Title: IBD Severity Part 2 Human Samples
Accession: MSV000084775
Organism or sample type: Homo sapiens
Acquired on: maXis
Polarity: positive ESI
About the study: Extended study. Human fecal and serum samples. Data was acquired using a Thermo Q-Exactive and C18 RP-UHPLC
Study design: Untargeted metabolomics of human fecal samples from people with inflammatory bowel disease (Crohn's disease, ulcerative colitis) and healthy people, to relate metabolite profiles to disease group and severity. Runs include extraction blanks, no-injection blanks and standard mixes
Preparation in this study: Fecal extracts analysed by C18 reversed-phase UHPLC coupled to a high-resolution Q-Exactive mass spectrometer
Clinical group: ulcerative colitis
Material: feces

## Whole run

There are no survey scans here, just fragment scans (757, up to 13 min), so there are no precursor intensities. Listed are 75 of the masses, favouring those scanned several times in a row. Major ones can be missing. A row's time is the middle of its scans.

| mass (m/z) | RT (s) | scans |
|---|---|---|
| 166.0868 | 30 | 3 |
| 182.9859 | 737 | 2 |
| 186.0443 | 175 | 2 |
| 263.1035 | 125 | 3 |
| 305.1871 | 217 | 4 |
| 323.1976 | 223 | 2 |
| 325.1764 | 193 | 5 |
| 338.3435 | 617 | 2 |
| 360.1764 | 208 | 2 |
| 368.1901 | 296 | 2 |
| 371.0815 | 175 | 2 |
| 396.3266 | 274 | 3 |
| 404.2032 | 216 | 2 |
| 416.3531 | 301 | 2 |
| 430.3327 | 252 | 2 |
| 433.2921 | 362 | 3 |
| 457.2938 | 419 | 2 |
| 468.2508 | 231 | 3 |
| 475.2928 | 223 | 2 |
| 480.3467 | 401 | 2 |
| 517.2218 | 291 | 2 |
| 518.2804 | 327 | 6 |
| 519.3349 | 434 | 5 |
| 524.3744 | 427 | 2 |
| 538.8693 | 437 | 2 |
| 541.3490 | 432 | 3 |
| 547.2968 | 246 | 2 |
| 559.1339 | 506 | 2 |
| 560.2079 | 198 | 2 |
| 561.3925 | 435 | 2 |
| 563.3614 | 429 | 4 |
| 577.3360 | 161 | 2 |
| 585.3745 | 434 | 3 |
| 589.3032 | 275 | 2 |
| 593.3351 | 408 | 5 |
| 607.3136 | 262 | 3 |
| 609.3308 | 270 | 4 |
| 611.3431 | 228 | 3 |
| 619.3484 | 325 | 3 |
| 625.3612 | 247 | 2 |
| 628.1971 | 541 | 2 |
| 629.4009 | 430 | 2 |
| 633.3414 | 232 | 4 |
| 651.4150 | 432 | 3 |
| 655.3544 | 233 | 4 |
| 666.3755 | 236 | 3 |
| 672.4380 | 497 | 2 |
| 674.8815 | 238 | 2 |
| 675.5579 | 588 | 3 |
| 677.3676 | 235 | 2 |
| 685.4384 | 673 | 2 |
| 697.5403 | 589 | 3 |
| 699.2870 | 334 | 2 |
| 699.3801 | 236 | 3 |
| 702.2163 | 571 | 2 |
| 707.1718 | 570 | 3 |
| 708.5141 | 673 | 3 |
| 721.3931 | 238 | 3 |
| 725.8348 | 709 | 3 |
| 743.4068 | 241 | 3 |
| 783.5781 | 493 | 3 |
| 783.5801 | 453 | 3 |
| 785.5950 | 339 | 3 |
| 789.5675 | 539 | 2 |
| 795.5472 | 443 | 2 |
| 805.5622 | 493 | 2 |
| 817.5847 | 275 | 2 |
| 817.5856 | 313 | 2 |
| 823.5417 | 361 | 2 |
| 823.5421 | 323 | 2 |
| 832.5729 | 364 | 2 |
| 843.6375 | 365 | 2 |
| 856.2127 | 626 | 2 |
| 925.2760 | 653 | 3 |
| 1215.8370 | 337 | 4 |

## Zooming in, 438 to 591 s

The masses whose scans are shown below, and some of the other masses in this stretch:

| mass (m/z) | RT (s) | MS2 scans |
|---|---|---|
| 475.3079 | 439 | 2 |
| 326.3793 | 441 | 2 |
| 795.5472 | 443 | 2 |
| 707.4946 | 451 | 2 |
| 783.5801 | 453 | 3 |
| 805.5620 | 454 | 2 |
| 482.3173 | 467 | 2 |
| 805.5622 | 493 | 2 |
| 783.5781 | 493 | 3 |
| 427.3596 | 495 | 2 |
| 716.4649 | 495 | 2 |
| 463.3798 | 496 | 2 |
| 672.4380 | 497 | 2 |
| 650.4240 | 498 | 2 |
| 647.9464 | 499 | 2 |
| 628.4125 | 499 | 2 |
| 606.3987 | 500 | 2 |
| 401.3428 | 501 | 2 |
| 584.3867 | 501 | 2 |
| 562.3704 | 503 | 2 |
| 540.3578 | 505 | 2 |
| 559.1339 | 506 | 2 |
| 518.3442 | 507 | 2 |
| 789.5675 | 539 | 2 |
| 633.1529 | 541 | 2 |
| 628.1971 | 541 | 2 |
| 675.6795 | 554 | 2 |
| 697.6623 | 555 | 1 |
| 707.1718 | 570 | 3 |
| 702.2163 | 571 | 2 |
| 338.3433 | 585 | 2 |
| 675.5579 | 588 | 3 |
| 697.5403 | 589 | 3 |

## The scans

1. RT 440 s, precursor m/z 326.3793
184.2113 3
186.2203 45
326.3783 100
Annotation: The ion is C22H48N+. A better scan would help confirm this.

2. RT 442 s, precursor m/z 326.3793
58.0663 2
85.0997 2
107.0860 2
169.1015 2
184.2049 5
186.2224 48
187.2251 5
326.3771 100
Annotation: Didecyl-dimethylammonium, CCCCCCCCCC[N+](C)(C)CCCCCCCCCC or a close isomer (C22H48N, [M]+). Confidence 0.96. Likely class: Organonitrogen compounds.
Peaks: 186.2224 C12H28N+ | 326.3771 C22H48N+ (precursor)

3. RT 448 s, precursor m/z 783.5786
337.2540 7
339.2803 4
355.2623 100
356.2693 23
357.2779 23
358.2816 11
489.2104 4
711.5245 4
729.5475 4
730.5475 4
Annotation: [M+H]+ of C48H78O8; a weak lead is CC(CCC(=O)O)C1CCC2C3C(O)CC4CC(OC(=O)CCC(C)C5CCC6C7C(O)CC8CC(O)CCC8(C)C7CC(O)C56C)CCC4(C)C3CCC12C or something close to it. Confidence 0.51.
Peaks: 355.2623 C24H35O2+ | 357.2779 C24H37O2+ | 729.5475 C48H73O5+
Candidates for C48H78O8 [M+H]+, with the chance of each: 0.25 CC(CCC(=O)O)C1CCC2C3C(O)CC4CC(OC(=O)CCC(C)C5CCC6C7C(O)CC8CC(O)CCC8(C)C7CC(O)C56C)CCC4(C)C3CCC12C | 0.12 CC(CCC(=O)OC1CCC2(C)C(C1)CC(O)C1C2CC(O)C2(C)C(C(C)CCC(=O)O)CCC12)C1CCC2C3CCC4CC(O)CCC4(C)C3CC(O)C12C | 0.07 CC(CCC(=O)OC1CCC2(C)C(C1)CC(O)C1C2CC(O)C2(C)C(C(C)CCC(=O)O)CCC12)C1CCC2C3C(O)CC4CC(O)CCC4(C)C3CCC12C | 0.56 something else

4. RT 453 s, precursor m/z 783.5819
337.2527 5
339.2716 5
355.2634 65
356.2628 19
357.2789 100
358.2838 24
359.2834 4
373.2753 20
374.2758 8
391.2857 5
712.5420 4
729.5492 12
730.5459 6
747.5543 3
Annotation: Tentative composition C48H79O8+. Confidence 0.63.
Peaks: 337.2527 C24H33O+ | 355.2634 C24H35O2+ | 357.2789 C24H37O2+
Candidates for C48H78O8 [M+H]+, with the chance of each: 0.25 CC(CCC(=O)O)C1CCC2C3C(O)CC4CC(OC(=O)CCC(C)C5CCC6C7C(O)CC8CC(O)CCC8(C)C7CC(O)C56C)CCC4(C)C3CCC12C | 0.16 CC(CCC(=O)OC(=O)CCC(C)C1CCC2C3C(O)CC4CC(O)CCC4(C)C3CC(O)C12C)C1CCC2C3C(O)CC4CC(O)CCC4(C)C3CCC12C | 0.12 CC(CCC(=O)OC1CCC2(C)C(C1)CC(O)C1C2CC(O)C2(C)C(C(C)CCC(=O)O)CCC12)C1CCC2C3C(O)CC4CC(O)CCC4(C)C3CCC12C | 0.05 CC(CCC(=O)OC1CCC2(C)C(C1)CC(O)C1C2CC(O)C2(C)C(C(C)CCC(=O)O)CCC12)C1CCC2C3CCC4CC(O)CCC4(C)C3CC(O)C12C | 0.42 something else

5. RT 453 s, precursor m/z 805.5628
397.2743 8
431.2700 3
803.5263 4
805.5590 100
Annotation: Comes out with scan 3, and the two masses fit one molecule, C48H78O8, as [M+H]+ there and [M+Na]+ here. [M+Na]+ of C48H78O8; a weak lead is CC(CCC(=O)O)C1CCC2C3C(O)CC4CC(OC(=O)CCC(C)C5CCC6C7C(O)CC8CC(O)CCC8(C)C7CC(O)C56C)CCC4(C)C3CCC12C or something close to it. This ion alone may not settle the call. Confidence 0.51.
Peaks: 397.2743 C26H37O3+ | 805.5590 C48H78NaO8+ (precursor)

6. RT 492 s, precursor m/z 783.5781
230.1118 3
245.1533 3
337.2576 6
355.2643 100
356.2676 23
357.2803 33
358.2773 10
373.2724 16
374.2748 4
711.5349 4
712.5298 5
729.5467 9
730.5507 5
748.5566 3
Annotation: [M+H]+ of C48H78O8; a weak lead is CC(CCC(=O)O)C1CCC2C3C(O)CC4CC(OC(=O)CCC(C)C5CCC6C7C(O)CC8CC(O)CCC8(C)C7CC(O)C56C)CCC4(C)C3CCC12C or something close to it. Confidence 0.51.
Peaks: 337.2576 C17H37O6+ | 355.2643 C24H35O2+ | 373.2724 C24H37O3+ | 711.5349 C48H71O4+ | 729.5467 C48H73O5+
Candidates for C48H78O8 [M+H]+, with the chance of each: 0.30 CC(CCC(=O)O)C1CCC2C3C(O)CC4CC(OC(=O)CCC(C)C5CCC6C7C(O)CC8CC(O)CCC8(C)C7CC(O)C56C)CCC4(C)C3CCC12C | 0.12 CC(CCC(=O)OC1CCC2(C)C(C1)CC(O)C1C2CC(O)C2(C)C(C(C)CCC(=O)O)CCC12)C1CCC2C3CCC4CC(O)CCC4(C)C3CC(O)C12C | 0.07 CC(CCC(=O)OC1CCC2(C)C(C1)CC(O)C1C2CC(O)C2(C)C(C(C)CCC(=O)O)CCC12)C1CCC2C3C(O)CC4CC(O)CCC4(C)C3CCC12C | 0.51 something else

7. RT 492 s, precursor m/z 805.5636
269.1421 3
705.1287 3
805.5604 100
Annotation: Comes out with scan 6, and the two masses fit one molecule, C48H78O8, as [M+H]+ there and [M+Na]+ here. So this ion is probably C48H78NaO8+.

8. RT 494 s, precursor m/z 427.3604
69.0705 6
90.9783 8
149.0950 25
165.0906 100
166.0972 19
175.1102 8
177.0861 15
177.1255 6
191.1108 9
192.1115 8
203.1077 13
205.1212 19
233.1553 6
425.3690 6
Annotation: Tentative composition C29H47O2+. A better scan would help confirm this. Confidence 0.61.
Peaks: 69.0705 C5H9+ | 165.0906 C10H13O2+

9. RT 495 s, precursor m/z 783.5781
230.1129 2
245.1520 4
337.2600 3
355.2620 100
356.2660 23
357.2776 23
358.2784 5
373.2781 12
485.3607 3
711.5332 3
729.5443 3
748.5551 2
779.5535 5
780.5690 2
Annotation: [M+H]+ of C48H78O8; a weak lead is CC(CCC(=O)O)C1CCC2C3C(O)CC4CC(OC(=O)CCC(C)C5CCC6C7C(O)CC8CC(O)CCC8(C)C7CC(O)C56C)CCC4(C)C3CCC12C or something close to it. Confidence 0.51.
Peaks: 355.2620 C24H35O2+ | 357.2776 C24H37O2+
Candidates for C48H78O8 [M+H]+, with the chance of each: 0.30 CC(CCC(=O)O)C1CCC2C3C(O)CC4CC(OC(=O)CCC(C)C5CCC6C7C(O)CC8CC(O)CCC8(C)C7CC(O)C56C)CCC4(C)C3CCC12C | 0.12 CC(CCC(=O)OC1CCC2(C)C(C1)CC(O)C1C2CC(O)C2(C)C(C(C)CCC(=O)O)CCC12)C1CCC2C3CCC4CC(O)CCC4(C)C3CC(O)C12C | 0.07 CC(CCC(=O)OC1CCC2(C)C(C1)CC(O)C1C2CC(O)C2(C)C(C(C)CCC(=O)O)CCC12)C1CCC2C3C(O)CC4CC(O)CCC4(C)C3CCC12C | 0.51 something else

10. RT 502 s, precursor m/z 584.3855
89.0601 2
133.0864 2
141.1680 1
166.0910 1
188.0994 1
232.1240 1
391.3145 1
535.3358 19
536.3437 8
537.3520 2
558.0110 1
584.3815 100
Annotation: Fragments with one fitting formula: 133.0864 C6H13O3+, 89.0601 C4H9O2+. No formula scored well. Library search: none.

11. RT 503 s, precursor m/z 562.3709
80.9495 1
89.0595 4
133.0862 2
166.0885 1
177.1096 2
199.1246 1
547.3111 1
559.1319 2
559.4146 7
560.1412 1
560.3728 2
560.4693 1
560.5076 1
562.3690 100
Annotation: Fragments with one fitting formula: 133.0862 C6H13O3+, 89.0595 C4H9O2+. Often a marker: 133.0862 (polyethylene glycol unit), 89.0595 (polyethylene glycol unit); isomers are possible. No formula scored well. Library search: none.

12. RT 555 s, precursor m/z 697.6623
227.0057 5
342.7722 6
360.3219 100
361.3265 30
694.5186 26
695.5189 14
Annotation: Tentative composition C44H86N2NaO2+. This ion alone may not settle the call.

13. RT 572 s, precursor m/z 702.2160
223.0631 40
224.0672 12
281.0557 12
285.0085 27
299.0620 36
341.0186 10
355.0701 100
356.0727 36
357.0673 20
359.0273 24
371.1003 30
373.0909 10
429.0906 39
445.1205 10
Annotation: Likely siloxane background ion. Confidence 0.95.

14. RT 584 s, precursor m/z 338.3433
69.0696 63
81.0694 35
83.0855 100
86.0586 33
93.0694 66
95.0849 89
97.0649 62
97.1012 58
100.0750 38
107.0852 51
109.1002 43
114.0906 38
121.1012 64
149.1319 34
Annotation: Likely formula C22H43NO ([M+H]+, ion C22H44NO+). Confidence 0.92. Likely class: Fatty Acyls.
Peaks: 69.0696 C5H9+ | 81.0694 C6H9+ | 83.0855 C6H11+ | 93.0694 C7H9+ | 95.0849 C7H11+ | 97.0649 C6H9O+ | 97.1012 C7H13+ | 100.0750 C5H10NO+ | 107.0852 C8H11+ | 109.1002 C8H13+ | 114.0906 C6H12NO+ | 121.1012 C9H13+ | 149.1319 C11H17+

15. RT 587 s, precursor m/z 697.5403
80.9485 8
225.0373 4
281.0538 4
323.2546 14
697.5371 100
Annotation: Likely formula C42H74O6 ([M+Na]+, ion C42H74NaO6+). Confidence 0.75. Likely class: Steroids and steroid derivatives. A better scan would help confirm this.
Peaks: 225.0373 C8H10NaO6+ | 323.2546 C18H36NaO3+ | 697.5371 C42H74NaO6+ (precursor)
Candidates for C42H74O6 [M+Na]+, with the chance of each: 0.10 CCCCCCC(O)CCCCCCCCCCC(=O)OC1CCC2(C)C(CCC3C2CC(O)C2(C)C(C(C)CCC(=O)O)CCC32)C1 (in silico) | 0.03 CCCCCCC(O)CCCCCCCCCCC(=O)OC1CCC2(C)C(C1)CC(O)C1C2CCC2(C)C(C(C)CCC(=O)O)CCC12 (in silico) | 0.87 something else

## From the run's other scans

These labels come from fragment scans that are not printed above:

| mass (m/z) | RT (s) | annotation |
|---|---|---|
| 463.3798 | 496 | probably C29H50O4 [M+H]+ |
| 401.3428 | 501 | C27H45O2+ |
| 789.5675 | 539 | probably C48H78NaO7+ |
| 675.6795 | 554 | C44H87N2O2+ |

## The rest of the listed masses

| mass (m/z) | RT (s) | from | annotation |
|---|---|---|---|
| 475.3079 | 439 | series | likely a PEG-type polymer or detergent, one of a series with steps of C2H4O |
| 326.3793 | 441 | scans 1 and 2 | Didecyl-dimethylammonium or an isomer, C22H48N [M]+, usually a lab contaminant |
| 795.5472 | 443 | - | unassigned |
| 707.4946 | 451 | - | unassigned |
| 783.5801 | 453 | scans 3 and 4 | tentatively CC(CCC(=O)O)C1CCC2C3C(O)CC4CC(OC(=O)CCC(C)C5CCC6C7C(O)CC8CC(O)CCC8(C)C7CC(O)C56C)CCC4(C)C3CCC12C or an isomer, C48H78O8 [M+H]+ |
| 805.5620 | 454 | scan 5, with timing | probably [M+Na]+ of the molecule that gives 783.5801 (C48H78O8) |
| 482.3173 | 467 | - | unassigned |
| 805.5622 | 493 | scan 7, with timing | probably [M+Na]+ of the molecule that gives 783.5781 (C48H78O8) |
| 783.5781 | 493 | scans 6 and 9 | tentatively CC(CCC(=O)O)C1CCC2C3C(O)CC4CC(OC(=O)CCC(C)C5CCC6C7C(O)CC8CC(O)CCC8(C)C7CC(O)C56C)CCC4(C)C3CCC12C or an isomer, C48H78O8 [M+H]+ |
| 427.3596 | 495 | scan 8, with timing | probably [M+H-2H2O]+ of the molecule that gives 463.3798 (C29H50O4) |
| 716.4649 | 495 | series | likely a PEG-type polymer or detergent, one of a series with steps of C2H4O |
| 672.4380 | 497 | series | likely a PEG-type polymer or detergent, one of a series with steps of C2H4O |
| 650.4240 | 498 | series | likely a PEG-type polymer or detergent, one of a series with steps of C2H4O |
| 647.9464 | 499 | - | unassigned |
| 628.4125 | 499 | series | likely a PEG-type polymer or detergent, one of a series with steps of C2H4O |
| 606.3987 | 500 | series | likely a PEG-type polymer or detergent, one of a series with steps of C2H4O |
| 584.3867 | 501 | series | likely a PEG-type polymer or detergent, one of a series with steps of C2H4O |
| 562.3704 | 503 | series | likely a PEG-type polymer or detergent, one of a series with steps of C2H4O |
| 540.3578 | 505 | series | likely a PEG-type polymer or detergent, one of a series with steps of C2H4O |
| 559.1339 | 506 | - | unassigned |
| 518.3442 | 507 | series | likely a PEG-type polymer or detergent, one of a series with steps of C2H4O |
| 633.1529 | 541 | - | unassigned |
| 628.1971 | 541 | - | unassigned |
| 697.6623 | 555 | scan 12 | tentatively C44H86N2NaO2+ |
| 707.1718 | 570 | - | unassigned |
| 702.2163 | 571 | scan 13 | probably a siloxane background ion |
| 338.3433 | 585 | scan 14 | probably C22H43NO [M+H]+ |
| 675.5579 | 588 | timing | probably [M+H]+ of the molecule that gives 697.5403 (C42H74O6) |
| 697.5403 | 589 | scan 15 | probably C42H74O6 [M+Na]+ |

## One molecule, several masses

- At 453 s, 2 masses probably come from one molecule, tentatively CC(CCC(=O)O)C1CCC2C3C(O)CC4CC(OC(=O)CCC(C)C5CCC6C7C(O)CC8CC(O)CCC8(C)C7CC(O)C56C)CCC4(C)C3CCC12C or an isomer (C48H78O8): 783.5801 [M+H]+ and 805.5620 [M+Na]+.
- At 493 s, 2 masses probably come from one molecule, tentatively CC(CCC(=O)O)C1CCC2C3C(O)CC4CC(OC(=O)CCC(C)C5CCC6C7C(O)CC8CC(O)CCC8(C)C7CC(O)C56C)CCC4(C)C3CCC12C or an isomer (C48H78O8): 783.5781 [M+H]+ and 805.5622 [M+Na]+.
- At 496 s, 2 masses probably come from one molecule, C29H50O4: 463.3798 [M+H]+ and 427.3596 [M+H-2H2O]+.
- At 589 s, 2 masses probably come from one molecule, C42H74O6: 697.5403 [M+Na]+ and 675.5579 [M+H]+.